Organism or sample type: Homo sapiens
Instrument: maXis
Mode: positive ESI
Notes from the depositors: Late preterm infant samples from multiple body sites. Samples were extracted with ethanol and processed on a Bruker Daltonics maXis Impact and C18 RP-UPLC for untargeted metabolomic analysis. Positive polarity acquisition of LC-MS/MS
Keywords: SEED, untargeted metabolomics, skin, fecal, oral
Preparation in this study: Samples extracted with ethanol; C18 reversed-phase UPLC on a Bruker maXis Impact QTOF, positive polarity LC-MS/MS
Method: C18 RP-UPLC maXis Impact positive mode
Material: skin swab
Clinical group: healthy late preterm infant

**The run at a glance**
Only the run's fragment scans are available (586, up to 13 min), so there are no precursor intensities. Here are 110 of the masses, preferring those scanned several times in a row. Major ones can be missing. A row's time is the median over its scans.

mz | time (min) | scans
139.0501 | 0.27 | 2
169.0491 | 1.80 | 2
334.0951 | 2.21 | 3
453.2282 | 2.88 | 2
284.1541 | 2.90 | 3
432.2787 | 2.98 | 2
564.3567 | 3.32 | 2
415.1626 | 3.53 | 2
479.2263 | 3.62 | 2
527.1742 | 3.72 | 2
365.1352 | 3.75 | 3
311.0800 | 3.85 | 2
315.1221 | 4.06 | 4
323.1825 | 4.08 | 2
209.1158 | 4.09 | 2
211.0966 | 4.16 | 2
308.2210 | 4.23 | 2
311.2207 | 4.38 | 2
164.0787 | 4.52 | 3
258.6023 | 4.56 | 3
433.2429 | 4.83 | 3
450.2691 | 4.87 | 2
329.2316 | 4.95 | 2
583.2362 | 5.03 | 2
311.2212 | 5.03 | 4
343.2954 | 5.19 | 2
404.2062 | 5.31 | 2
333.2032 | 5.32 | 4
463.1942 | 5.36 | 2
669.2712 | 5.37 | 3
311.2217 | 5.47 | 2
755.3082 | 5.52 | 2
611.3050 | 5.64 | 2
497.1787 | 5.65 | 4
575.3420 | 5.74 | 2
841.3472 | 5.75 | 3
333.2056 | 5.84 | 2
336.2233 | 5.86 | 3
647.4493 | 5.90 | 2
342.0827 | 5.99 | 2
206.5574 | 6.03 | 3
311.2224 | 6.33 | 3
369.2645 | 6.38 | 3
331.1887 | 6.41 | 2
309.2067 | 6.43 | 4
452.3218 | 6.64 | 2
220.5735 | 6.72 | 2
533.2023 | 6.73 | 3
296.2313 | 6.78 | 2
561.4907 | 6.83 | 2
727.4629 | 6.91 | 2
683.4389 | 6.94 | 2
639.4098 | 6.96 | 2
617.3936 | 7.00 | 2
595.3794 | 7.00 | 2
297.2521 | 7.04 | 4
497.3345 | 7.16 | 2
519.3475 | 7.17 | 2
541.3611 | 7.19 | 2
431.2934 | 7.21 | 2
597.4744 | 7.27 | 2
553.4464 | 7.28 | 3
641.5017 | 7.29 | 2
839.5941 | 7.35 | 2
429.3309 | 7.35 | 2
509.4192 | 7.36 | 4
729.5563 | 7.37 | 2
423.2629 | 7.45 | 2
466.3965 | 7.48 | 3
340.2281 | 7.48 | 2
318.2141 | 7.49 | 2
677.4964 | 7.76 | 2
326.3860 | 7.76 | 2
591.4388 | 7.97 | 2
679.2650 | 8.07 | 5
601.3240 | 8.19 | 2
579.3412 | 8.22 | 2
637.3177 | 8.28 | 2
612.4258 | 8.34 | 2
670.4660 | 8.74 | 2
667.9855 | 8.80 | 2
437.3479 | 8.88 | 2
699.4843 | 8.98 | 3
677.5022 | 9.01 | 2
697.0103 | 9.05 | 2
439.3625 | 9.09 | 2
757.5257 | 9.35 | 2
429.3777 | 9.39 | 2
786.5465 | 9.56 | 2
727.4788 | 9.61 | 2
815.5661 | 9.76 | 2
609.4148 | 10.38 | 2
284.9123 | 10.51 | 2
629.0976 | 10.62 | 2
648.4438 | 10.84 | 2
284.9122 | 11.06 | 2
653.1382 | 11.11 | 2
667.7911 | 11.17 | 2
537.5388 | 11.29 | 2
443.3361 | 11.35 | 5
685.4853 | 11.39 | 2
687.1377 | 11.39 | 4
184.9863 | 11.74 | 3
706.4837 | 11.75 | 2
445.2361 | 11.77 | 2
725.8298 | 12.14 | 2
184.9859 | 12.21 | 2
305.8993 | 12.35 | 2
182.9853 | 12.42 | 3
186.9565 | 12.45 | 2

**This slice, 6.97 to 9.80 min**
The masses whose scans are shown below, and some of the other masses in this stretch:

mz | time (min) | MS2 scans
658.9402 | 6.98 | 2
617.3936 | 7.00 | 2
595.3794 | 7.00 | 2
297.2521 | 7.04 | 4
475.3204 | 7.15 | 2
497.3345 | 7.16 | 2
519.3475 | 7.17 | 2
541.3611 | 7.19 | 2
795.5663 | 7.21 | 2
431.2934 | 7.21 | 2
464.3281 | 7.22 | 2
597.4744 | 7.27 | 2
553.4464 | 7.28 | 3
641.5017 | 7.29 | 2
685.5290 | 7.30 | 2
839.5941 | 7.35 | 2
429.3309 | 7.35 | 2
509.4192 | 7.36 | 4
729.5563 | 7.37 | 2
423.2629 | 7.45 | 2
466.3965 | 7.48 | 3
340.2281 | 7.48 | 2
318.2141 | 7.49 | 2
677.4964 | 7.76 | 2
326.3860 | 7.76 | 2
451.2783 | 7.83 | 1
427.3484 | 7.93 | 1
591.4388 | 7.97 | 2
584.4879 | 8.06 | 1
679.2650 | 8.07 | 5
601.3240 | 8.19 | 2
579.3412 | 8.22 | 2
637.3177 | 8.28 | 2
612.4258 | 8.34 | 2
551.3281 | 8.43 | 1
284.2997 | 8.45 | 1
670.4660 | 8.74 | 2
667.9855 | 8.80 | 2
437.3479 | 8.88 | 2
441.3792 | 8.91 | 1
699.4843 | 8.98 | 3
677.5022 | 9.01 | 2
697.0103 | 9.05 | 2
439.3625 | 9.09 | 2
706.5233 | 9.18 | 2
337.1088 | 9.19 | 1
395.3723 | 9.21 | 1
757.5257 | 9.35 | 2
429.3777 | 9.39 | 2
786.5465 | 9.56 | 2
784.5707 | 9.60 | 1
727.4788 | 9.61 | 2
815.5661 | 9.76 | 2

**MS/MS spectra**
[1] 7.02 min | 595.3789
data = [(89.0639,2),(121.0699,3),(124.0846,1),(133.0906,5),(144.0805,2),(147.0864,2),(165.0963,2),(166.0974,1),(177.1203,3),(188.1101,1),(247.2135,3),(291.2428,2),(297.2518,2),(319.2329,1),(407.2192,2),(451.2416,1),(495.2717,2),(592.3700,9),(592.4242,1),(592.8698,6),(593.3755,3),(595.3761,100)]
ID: Ion formula probably C31H56NaO9+. A better scan would help confirm this.

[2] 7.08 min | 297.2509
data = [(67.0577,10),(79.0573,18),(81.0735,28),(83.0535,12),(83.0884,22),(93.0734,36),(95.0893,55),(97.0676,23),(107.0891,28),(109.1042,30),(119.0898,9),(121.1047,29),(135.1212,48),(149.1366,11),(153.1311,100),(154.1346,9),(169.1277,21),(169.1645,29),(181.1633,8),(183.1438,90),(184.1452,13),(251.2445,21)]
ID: Mass differences fit CH2O2 to 251.2445. Formula: undetermined. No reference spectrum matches.

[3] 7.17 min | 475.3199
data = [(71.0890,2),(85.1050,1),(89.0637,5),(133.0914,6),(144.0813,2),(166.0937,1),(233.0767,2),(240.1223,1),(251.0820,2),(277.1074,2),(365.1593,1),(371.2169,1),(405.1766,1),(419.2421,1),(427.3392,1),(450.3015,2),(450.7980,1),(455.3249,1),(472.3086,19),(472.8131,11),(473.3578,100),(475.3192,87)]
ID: Ion formula probably C27H43N2O5+. This spectrum alone may not be enough to confirm it. Much of the strong signal is not assigned to this ion.

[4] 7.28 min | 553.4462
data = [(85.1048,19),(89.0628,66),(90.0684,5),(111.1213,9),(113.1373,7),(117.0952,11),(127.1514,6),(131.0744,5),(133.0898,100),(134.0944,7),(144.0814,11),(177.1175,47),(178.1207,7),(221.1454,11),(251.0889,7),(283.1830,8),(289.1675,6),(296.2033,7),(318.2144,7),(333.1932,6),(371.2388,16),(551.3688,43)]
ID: Ion formula probably C28H61N2O8+. This ion alone may not settle the call. Much of the strong signal is not assigned to this ion.

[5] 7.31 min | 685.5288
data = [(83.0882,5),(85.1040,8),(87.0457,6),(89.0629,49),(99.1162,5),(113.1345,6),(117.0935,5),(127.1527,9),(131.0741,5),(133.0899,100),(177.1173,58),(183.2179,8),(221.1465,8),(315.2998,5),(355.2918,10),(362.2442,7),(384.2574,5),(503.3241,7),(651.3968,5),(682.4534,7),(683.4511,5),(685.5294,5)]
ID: Low-mass fragments fit 113.1345 C8H17+, 87.0457 C4H7O2+. Formula: undetermined. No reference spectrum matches.

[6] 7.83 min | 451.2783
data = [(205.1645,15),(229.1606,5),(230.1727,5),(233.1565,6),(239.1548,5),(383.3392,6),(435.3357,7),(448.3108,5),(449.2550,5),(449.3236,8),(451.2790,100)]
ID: Ion formula probably C27H40NaO4+. This ion alone may not settle the call.

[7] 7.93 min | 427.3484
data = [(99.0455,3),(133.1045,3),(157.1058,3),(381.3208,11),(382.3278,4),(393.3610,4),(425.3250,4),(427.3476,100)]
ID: Mass differences fit H2S to 393.3610, CH3NO to 382.3278. Formula: undetermined. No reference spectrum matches.

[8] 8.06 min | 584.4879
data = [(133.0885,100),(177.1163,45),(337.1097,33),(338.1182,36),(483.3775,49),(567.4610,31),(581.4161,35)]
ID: Ion formula probably C34H66NO6+. Confidence 0.53.
Assigned peaks: 567.4610 C34H63O6+ (loss of NH3)

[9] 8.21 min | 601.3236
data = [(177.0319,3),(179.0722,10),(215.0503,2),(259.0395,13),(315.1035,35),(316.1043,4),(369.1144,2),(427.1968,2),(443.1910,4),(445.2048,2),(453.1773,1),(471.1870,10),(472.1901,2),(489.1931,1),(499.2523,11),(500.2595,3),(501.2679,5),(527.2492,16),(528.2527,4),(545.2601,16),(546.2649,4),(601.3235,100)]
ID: Mass differences fit C4H8 to 545.2601. Tentative formulas, best first: C30H49O12+, score 0.25. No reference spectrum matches.

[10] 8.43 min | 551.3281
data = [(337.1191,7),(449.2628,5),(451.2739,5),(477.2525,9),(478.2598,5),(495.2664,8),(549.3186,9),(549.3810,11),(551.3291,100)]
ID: Likely formula C33H43FN2O4 ([M+H]+, ion C33H44FN2O4+). A better scan would help confirm this. Confidence 0.71.
Ranked candidates for C33H43FN2O4 [M+H]+: 27% Cc1nc2c(cc(C3CCC(C)(C)CC3)n2C)c(-c2cc(F)c3c(c2C)CCCO3)c1C(OC(C)(C)C)C(=O)O; 73% something else
Assigned peaks: 551.3291 C33H44FN2O4+ (precursor); 495.2664 C29H36FN2O4+ (loss of C4H8); 477.2525 C29H34FN2O3+ (loss of C4H10O); 337.1191 C19H17N2O4+

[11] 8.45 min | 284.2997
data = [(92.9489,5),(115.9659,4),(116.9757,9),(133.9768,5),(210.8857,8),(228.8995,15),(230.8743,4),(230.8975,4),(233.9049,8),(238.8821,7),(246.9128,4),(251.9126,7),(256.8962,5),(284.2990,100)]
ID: Likely inorganic or metal-containing ion. Confidence 0.80.

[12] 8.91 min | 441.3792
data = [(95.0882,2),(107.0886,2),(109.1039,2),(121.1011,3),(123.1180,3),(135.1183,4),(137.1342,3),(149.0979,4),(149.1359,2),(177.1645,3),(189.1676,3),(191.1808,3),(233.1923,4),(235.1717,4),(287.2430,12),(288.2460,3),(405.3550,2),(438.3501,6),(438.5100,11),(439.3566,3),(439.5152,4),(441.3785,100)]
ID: Mass differences fit 2 H2O to 405.3550. Low-mass fragments fit 137.1342 C10H17+, 135.1183 C10H15+, 123.1180 C9H15+. Formula: undetermined. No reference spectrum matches.

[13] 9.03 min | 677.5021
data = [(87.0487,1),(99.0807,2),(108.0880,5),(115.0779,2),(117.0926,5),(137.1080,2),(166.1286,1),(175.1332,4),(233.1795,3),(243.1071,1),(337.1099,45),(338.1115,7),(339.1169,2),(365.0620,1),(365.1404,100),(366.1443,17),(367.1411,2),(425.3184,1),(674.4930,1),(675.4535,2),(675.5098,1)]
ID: Ion formula probably C37H70N2NaO7+. A better scan would help confirm this.

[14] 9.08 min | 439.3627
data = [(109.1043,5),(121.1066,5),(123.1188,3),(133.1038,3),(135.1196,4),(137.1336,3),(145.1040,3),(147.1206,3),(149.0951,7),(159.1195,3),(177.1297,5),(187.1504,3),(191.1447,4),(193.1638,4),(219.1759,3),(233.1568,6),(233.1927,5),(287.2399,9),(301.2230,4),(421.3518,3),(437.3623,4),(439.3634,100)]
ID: Likely formula C30H46O2 ([M+H]+, ion C30H47O2+). A better scan would help confirm this. Confidence 0.86.
Assigned peaks: 421.3518 C30H45O+ (loss of H2O); 287.2399 C20H31O+ (loss of C10H16O); 233.1927 C16H25O+; 233.1568 C15H21O2+; 219.1759 C15H23O+; 191.1447 C13H19O+; 187.1504 C14H19+; 177.1297 C12H17O+; 149.0951 C10H13O+; 137.1336 C10H17+; 123.1188 C9H15+

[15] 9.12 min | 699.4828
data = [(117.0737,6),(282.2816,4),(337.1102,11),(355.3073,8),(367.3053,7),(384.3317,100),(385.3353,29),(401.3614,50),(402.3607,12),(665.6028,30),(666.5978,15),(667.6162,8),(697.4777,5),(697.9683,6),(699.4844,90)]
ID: Ion formula probably C38H69NO8P+. What was isolated is the M+1 isotope of that ion.

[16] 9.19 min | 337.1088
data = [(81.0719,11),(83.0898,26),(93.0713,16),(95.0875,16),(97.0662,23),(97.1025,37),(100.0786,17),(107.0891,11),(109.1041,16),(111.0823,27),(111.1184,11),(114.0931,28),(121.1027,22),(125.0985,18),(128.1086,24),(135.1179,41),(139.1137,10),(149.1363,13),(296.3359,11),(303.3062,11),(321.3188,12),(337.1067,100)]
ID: Ion formula probably C18H18NaO5+. A better scan would help confirm this.

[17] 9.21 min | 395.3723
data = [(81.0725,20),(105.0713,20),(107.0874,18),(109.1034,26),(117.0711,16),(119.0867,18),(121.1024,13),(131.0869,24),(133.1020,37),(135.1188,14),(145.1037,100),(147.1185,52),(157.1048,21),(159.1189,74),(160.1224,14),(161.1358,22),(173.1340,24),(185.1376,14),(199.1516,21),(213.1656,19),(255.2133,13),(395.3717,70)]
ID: Ion formula probably C29H47+. A better scan would help confirm this. Confidence 0.78.
Ranked candidates: 13% Ikshusterol, CCC(CCC(C)C1CCC2C3C(O)C=C4CC(O)CCC4(C)C3CCC12C)C(C)C as [M+H-2H2O]+; 3% Stigmast-4-ene-3,6-diol, CCC(CCC(C)C1CCC2C3CC(O)C4=CC(O)CCC4(C)C3CCC12C)C(C)C as [M+H-2H2O]+; 3% CCC(CCC(C)C1CCC2C3C=CC4=CC=CCC4(C)C3CCC12C)C(C)C as [M+H]+; 81% something else
Assigned peaks: 395.3717 C29H47+ (precursor); 255.2133 C19H27+ (loss of C10H20); 213.1656 C16H21+ (loss of C13H26); 173.1340 C13H17+; 159.1189 C12H15+; 147.1185 C11H15+; 135.1188 C10H15+; 133.1020 C10H13+; 131.0869 C10H11+; 121.1024 C9H13+; 119.0867 C9H11+; 117.0711 C9H9+; 107.0874 C8H11+; 105.0713 C8H9+

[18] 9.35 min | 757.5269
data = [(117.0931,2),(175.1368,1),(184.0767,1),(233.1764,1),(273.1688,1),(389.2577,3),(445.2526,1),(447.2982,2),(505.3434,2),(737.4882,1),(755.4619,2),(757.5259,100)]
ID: Ion formula probably C42H75N2NaO6P+. This ion alone may not settle the call. Confidence 0.85.
Assigned peaks: 757.5259 C42H75N2NaO6P+ (precursor); 184.0767 C12H10NO+; 117.0931 C6H13O2+

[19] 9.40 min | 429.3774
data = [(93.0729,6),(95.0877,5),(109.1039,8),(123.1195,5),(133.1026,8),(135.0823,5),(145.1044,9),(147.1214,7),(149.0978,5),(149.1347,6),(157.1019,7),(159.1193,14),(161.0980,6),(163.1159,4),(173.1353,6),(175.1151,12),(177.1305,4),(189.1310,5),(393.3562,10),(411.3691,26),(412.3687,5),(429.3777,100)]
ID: The ion is C29H49O2+. A better scan would help confirm this.

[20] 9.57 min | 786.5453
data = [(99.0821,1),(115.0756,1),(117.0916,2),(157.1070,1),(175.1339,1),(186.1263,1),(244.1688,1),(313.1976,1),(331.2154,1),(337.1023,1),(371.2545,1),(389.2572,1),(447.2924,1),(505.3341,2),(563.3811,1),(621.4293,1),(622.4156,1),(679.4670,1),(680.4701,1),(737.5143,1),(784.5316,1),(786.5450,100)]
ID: Probably PC O-36:6, C44H78NO7P, as [M+Na]+. This ion alone may not settle the call. Confidence 0.73.
Assigned peaks: 786.5450 C44H78NNaO7P+ (precursor); 175.1339 C9H19O3+; 117.0916 C6H13O2+; 115.0756 C6H11O2+; 99.0821 C6H11O+

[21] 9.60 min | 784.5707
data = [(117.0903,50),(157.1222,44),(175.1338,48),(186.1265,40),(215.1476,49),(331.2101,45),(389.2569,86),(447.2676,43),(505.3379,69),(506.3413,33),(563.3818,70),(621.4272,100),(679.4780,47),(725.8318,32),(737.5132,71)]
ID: Tentatively arachidonoyl monothiophosphatidylcholine, CCCCCC=CCC=CCC=CCC=CCCCC(=O)SC(COCCCCCCCCCCCCCCCC)COP(=O)(O)OCC[N+](C)(C)C or a related isomer (C44H83NO6PS, [M]+). A better scan would help confirm this. Confidence 0.58.
Ranked candidates for C44H83NO6PS [M]+: 33% arachidonoyl monothiophosphatidylcholine, CCCCCC=CCC=CCC=CCC=CCCCC(=O)SC(COCCCCCCCCCCCCCCCC)COP(=O)(O)OCC[N+](C)(C)C; 67% something else
Assigned peaks: 447.2676 C23H44O4PS+; 215.1476 C12H23OS+; 186.1265 C13H16N+; 175.1338 C9H19O3+; 157.1222 C9H17O2+; 117.0903 C6H13O2+

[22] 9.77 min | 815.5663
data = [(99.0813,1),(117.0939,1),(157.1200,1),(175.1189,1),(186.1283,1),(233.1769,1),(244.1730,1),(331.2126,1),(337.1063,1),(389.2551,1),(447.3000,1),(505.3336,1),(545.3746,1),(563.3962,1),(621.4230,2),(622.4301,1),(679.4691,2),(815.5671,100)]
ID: Ion formula probably C46H81NaO8P+. This ion alone may not settle the call. Confidence 0.60.
Assigned peaks: 815.5671 C46H81NaO8P+ (precursor); 233.1769 C12H25O4+; 99.0813 C6H11O+

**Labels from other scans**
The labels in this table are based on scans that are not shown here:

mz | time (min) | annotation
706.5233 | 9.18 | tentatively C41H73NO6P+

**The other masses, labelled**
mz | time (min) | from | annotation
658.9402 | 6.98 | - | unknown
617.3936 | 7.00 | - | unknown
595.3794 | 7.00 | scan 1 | tentatively C31H56NaO9+, in a PEG-type series, so probably a contaminant
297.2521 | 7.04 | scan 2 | unknown
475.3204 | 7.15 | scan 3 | tentatively C27H43N2O5+ (the spectrum may be mixed)
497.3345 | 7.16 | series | likely a PEG-type polymer or detergent, in a series with steps of C2H4O
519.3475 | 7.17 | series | likely a PEG-type polymer or detergent, in a series with steps of C2H4O
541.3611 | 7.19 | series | likely a PEG-type polymer or detergent, in a series with steps of C2H4O
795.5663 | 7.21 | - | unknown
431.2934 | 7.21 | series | likely a PEG-type polymer or detergent, in a series with steps of C2H4O
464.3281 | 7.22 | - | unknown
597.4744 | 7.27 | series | likely a PEG-type polymer or detergent, in a series with steps of C2H4O
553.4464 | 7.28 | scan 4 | tentatively C28H61N2O8+ (the spectrum may be mixed)
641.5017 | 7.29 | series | likely a PEG-type polymer or detergent, in a series with steps of C2H4O
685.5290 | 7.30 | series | likely a PEG-type polymer or detergent, in a series with steps of C2H4O
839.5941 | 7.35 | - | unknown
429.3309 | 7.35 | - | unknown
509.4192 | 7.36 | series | likely a PEG-type polymer or detergent, in a series with steps of C2H4O
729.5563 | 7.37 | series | likely a PEG-type polymer or detergent, in a series with steps of C2H4O
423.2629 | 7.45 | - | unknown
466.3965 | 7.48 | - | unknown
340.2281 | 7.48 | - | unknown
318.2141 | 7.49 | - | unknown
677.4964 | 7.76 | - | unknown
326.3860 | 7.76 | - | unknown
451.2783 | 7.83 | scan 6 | tentatively C27H40NaO4+
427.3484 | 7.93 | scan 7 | unknown
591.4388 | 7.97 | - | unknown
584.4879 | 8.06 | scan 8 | tentatively C34H66NO6+
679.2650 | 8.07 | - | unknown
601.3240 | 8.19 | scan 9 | unknown
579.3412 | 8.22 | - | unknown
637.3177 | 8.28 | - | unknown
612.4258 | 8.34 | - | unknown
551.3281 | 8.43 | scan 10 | probably C33H43FN2O4 [M+H]+
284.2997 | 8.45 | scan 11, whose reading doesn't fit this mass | unknown
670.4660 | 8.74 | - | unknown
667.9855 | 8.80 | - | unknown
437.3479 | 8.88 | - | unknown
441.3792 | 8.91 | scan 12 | unknown
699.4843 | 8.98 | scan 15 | perhaps an isotope peak of C38H69NO8P+
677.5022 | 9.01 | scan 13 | tentatively C37H70N2NaO7+
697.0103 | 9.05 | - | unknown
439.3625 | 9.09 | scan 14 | probably C30H46O2 [M+H]+
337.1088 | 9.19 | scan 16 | tentatively C18H18NaO5+
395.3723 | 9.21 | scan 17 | tentatively C29H47+
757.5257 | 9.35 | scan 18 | tentatively C42H75N2NaO6P+
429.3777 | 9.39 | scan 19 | probably C29H49O2+
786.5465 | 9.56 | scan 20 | likely PC O-36:6, C44H78NO7P [M+Na]+
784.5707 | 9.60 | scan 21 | tentatively arachidonoyl monothiophosphatidylcholine or an isomer, C44H83NO6PS [M]+
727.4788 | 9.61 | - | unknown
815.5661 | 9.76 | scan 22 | tentatively C46H81NaO8P+